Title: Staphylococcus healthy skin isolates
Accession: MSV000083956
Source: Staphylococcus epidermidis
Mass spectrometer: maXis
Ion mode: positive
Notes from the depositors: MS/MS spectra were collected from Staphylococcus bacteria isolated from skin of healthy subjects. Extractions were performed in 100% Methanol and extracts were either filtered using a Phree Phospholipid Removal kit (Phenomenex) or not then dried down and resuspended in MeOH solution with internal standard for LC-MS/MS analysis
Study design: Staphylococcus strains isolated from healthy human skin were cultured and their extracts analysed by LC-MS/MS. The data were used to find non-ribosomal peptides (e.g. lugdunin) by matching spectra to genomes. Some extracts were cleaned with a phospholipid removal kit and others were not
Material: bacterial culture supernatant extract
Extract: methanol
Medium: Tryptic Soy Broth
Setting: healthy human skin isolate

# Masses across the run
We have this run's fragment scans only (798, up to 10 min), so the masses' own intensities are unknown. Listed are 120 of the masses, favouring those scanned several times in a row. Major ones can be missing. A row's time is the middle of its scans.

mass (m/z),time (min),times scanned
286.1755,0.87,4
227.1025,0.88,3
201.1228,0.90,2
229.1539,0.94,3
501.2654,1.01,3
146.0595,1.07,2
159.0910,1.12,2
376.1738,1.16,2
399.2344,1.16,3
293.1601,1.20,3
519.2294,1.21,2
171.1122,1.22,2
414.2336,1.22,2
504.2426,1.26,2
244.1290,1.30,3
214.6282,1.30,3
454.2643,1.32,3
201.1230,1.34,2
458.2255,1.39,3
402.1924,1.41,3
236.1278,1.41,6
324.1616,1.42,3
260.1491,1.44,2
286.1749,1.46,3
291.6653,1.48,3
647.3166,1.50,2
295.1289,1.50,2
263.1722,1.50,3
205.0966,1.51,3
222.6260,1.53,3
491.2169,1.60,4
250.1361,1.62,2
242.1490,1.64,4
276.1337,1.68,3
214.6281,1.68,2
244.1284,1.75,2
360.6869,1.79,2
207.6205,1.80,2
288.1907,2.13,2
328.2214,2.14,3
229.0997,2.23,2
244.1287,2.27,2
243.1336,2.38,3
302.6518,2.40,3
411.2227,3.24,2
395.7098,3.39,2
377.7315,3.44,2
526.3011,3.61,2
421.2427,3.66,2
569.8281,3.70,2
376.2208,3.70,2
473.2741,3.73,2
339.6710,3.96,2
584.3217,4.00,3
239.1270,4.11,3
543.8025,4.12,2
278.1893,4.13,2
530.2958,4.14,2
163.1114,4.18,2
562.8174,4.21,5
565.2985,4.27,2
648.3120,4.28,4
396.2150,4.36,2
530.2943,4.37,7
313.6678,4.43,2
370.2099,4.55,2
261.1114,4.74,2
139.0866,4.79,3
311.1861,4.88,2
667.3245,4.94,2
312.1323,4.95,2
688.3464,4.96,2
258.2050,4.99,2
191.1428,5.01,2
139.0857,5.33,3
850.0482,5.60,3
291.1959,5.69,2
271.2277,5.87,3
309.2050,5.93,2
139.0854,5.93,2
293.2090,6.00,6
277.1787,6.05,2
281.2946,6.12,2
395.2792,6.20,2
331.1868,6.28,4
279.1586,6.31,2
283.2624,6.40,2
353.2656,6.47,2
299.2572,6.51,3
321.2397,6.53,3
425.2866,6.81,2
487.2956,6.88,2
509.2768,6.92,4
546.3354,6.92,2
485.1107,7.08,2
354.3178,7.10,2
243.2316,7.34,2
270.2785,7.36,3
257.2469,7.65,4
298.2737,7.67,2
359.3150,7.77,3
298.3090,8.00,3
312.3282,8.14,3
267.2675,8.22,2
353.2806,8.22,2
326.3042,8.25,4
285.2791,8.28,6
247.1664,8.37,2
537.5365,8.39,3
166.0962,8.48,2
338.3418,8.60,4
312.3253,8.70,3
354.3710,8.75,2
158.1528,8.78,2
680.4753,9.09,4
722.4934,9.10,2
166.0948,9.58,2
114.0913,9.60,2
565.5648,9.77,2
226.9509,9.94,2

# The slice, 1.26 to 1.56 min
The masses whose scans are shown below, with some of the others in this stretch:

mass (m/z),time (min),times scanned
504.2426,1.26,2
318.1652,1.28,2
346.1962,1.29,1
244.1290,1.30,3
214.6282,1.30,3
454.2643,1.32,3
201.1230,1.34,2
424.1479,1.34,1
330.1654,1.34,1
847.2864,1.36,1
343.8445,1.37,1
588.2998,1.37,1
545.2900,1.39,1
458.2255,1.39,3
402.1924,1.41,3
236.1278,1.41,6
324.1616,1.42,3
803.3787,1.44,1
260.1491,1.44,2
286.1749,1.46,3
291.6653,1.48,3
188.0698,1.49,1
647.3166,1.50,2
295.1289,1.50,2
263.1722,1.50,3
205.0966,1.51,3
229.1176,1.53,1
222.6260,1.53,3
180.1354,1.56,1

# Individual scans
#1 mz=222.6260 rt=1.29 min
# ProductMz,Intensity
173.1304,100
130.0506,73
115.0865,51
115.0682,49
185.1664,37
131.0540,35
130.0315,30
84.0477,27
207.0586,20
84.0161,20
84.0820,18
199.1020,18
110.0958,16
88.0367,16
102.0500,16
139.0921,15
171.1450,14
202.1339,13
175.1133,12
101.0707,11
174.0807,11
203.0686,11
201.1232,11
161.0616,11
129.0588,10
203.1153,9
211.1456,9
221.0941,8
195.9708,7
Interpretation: Unknown.

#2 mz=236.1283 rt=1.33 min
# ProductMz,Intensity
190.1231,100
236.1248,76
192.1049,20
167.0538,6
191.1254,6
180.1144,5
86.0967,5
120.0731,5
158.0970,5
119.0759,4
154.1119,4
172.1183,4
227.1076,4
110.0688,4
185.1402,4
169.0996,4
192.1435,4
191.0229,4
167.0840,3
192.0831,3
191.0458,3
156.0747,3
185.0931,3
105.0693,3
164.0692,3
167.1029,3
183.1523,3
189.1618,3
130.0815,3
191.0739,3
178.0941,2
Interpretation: Ion formula probably C13H18NO3+.
Fragment ions:
- 86.0967: C5H12N+
- 158.0970: C11H12N+
- 190.1231: C12H16NO+

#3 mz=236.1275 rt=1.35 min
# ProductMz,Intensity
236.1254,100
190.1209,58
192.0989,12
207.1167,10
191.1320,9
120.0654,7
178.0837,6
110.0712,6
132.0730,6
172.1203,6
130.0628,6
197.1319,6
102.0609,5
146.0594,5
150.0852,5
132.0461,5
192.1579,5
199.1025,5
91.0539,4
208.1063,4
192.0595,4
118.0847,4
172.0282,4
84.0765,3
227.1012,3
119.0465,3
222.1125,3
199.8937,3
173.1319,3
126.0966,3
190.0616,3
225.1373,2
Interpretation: Ion formula probably C13H18NO3+.
Fragment ions:
- 91.0539: C7H7+
- 118.0847: C5H12NO2+
- 120.0654: C4H10NO3+
- 132.0461: C8H6NO+
- 146.0594: C9H8NO+
- 190.1209: C12H16NO+
- 222.1125: C12H16NO3+
- 236.1254: precursor

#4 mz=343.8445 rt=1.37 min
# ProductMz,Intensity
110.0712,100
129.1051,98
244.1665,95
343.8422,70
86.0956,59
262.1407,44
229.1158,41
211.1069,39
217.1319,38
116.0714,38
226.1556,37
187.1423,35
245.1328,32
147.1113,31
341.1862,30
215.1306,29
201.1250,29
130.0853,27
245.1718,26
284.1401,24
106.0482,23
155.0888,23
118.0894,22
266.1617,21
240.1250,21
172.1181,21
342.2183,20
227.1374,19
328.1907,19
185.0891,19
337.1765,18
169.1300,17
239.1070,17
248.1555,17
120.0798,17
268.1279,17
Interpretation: Fragments with one fitting formula: 116.0714 C5H10NO2+, 106.0482 C3H8NO3+, 86.0956 C5H12N+.

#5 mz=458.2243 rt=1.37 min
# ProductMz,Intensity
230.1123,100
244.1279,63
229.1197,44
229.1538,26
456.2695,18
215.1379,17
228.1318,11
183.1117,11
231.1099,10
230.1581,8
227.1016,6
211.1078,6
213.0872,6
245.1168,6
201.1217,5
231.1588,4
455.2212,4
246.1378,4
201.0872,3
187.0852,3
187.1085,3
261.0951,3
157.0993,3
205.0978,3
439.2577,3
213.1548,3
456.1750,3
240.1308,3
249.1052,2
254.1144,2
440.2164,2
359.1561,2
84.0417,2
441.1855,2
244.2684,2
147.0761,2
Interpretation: Ion C19H32N5O8+, likely [M+H]+ of C19H31N5O8; structure open.
Fragment ions:
- 183.1117: C9H15N2O2+
- 211.1078: C10H15N2O3+
- 213.0872: C9H13N2O4+
- 215.1379: C10H19N2O3+
- 227.1016: C10H15N2O4+
- 229.1538: C11H21N2O3+
- 230.1123: C9H16N3O4+
- 244.1279: C10H18N3O4+
- 245.1168: C15H17O3+
Candidates for C19H31N5O8 [M+H]+, with the chance of each:
- CC(C)C(NC(=O)C(N)CCC(=O)O)C(=O)N1CCCC1C(=O)NC(CC(N)=O)C(=O)O (in silico) 0.16
- other 0.84

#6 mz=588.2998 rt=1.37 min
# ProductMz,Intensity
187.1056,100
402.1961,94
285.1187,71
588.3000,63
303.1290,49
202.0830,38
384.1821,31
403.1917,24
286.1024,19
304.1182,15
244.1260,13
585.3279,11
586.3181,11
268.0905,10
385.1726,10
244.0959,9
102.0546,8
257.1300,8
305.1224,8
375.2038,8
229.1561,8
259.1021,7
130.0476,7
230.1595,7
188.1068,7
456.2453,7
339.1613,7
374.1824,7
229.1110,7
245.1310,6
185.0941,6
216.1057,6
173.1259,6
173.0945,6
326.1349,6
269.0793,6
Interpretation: Ion formula probably C24H42N7O10+.
Fragment ions:
- 102.0546: C4H8NO2+
- 230.1595: C9H20N5O2+
- 326.1349: C14H20N3O6+
- 374.1824: C17H28NO8+
- 588.3000: precursor

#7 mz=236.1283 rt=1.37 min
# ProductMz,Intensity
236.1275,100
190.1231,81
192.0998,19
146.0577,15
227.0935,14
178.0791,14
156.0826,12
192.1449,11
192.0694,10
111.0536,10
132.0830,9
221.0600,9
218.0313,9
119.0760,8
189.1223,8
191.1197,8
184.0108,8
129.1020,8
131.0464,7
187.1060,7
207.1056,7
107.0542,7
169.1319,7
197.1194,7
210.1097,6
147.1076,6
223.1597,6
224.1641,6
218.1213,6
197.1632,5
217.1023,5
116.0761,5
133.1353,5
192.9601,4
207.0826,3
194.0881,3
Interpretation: Ion formula probably C13H18NO3+.

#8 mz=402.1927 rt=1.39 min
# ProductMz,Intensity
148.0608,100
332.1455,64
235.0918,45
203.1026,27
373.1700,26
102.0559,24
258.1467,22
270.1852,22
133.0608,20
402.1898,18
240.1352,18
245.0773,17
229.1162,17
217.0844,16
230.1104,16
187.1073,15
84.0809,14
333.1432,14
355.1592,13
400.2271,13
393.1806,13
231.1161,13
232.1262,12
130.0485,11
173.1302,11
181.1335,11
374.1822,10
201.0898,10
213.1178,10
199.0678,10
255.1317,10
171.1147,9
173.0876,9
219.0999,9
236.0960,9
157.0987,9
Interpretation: Fragments with one fitting formula: 102.0559 C4H8NO2+, 84.0809 C5H10N+.

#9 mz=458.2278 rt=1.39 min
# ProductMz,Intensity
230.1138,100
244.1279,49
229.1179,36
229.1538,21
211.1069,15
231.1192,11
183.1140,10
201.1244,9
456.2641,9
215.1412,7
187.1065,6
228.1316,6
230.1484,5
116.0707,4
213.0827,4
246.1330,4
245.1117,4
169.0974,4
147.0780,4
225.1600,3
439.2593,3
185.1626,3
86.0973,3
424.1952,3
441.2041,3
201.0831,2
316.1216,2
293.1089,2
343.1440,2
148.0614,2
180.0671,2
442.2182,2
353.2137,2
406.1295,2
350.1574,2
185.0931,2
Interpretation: Ion C19H32N5O8+, likely [M+H]+ of C19H31N5O8; structure open.
Fragment ions:
- 116.0707: C5H10NO2+
- 183.1140: C9H15N2O2+
- 187.1065: C8H15N2O3+
- 201.1244: C9H17N2O3+
- 211.1069: C10H15N2O3+
- 213.0827: C4H13N4O6+
- 229.1179: C10H17N2O4+
- 229.1538: C11H21N2O3+
- 230.1138: C9H16N3O4+
- 230.1484: C10H20N3O3+
- 244.1279: C10H18N3O4+
Candidates for C19H31N5O8 [M+H]+, with the chance of each:
- CC(C)C(NC(=O)C(N)CCC(=O)O)C(=O)N1CCCC1C(=O)NC(CC(N)=O)C(=O)O (in silico) 0.16
- other 0.84

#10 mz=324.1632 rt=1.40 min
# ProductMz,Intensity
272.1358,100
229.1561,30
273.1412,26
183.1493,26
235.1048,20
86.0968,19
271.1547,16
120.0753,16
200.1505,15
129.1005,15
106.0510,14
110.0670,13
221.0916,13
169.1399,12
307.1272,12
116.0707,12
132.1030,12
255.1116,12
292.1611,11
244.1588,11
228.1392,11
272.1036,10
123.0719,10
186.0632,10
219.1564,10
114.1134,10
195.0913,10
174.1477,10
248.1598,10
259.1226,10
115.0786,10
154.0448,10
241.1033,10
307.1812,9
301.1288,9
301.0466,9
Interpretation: Fragments with one fitting formula: 116.0707 C5H10NO2+, 86.0968 C5H12N+.

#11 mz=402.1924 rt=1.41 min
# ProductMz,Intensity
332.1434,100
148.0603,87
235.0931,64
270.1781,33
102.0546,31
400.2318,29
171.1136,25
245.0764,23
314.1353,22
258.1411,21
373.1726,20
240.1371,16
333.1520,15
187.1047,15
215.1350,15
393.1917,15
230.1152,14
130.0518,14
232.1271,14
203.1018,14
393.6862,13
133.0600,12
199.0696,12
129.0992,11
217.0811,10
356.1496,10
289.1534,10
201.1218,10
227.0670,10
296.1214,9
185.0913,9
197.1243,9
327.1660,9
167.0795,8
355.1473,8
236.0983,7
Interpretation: Neutral losses: C2H6O to 356.1496, C6H10O5 to 240.1371. Fragments with one fitting formula: 102.0546 C4H8NO2+.

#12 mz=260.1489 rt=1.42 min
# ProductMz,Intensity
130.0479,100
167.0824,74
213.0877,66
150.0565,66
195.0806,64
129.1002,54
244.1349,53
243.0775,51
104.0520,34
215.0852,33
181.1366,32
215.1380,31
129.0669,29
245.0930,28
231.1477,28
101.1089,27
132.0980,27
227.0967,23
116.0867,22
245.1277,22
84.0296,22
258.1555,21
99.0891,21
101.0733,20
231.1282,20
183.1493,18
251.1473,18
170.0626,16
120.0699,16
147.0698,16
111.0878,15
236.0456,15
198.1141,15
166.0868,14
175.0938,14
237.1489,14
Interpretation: Ion formula probably C12H22NO5+. A better scan would help confirm this. Much of the strong signal is not assigned to this ion.

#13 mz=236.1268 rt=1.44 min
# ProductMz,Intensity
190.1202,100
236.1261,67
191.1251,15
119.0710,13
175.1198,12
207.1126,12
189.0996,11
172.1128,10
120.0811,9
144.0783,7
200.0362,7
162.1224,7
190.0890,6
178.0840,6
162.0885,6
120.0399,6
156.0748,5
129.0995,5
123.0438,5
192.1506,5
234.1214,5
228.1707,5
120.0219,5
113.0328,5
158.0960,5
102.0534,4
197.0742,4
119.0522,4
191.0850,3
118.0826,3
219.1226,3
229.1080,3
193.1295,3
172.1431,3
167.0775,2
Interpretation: Ion C13H18NO3+, likely [M+H]+ of C13H17NO3; structure open. Likely class: Carboxylic acids and derivatives. A better scan would help confirm this.
Fragment ions:
- 102.0534: C4H8NO2+
- 119.0710: C5H11O3+
- 120.0811: C8H10N+
- 123.0438: C7H7O2+
- 158.0960: C11H12N+
- 172.1128: C12H14N+
- 178.0840: C10H12NO2+
- 190.1202: C12H16NO+
- 236.1261: precursor

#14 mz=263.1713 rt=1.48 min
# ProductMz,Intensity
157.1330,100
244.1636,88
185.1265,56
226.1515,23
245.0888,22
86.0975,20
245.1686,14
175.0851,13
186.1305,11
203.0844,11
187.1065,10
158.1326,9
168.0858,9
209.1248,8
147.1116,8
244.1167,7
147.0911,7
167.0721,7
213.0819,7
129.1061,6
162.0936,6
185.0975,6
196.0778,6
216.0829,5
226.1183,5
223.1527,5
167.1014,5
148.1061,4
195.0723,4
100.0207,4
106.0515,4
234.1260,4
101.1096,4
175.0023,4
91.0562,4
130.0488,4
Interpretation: Neutral losses: C6H6 to 185.1265. Fragments with one fitting formula: 86.0975 C5H12N+.

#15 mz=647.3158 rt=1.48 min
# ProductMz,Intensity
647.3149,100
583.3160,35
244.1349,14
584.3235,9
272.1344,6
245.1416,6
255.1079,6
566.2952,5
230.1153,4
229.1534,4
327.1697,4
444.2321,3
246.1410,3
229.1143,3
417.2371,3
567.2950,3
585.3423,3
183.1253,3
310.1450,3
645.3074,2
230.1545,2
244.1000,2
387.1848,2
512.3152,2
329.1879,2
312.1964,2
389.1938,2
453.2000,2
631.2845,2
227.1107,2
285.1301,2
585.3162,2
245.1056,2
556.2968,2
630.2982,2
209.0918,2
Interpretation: Ion formula probably C26H47N8O9S+.
Fragment ions:
- 585.3162: C25H45N8O6S+
- 630.2982: C26H44N7O9S+
- 631.2845: C25H43N8O9S+
- 647.3149: precursor

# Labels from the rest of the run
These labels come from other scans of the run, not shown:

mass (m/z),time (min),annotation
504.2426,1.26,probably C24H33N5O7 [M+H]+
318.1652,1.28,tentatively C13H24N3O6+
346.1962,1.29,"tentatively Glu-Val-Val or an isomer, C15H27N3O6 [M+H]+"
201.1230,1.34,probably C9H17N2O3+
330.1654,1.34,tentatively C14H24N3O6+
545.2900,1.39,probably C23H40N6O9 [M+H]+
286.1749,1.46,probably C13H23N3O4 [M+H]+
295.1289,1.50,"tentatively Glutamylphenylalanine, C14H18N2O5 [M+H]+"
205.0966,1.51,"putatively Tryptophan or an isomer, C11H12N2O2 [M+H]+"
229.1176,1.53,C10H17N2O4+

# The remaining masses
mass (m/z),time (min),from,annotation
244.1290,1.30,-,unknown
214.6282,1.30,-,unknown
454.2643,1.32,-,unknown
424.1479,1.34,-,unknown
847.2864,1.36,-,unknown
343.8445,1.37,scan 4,unknown
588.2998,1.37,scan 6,tentatively C24H42N7O10+
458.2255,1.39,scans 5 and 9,probably C19H31N5O8 [M+H]+
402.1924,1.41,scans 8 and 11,unknown
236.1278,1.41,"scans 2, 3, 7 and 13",probably C13H17NO3 [M+H]+
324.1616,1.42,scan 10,unknown
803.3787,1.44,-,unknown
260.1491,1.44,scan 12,tentatively C12H22NO5+ (the spectrum may be mixed)
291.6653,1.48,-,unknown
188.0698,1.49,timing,probably [M+H-NH3]+ of the molecule that gives 205.0966 (putatively Tryptophan or an isomer)
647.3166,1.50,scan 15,tentatively C26H47N8O9S+
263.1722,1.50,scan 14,unknown
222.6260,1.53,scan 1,unknown
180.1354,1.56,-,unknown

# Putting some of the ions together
- At 1.51 min, 2 masses probably come from one molecule, putatively Tryptophan or an isomer (C11H12N2O2): 205.0966 [M+H]+ and 188.0698 [M+H-NH3]+.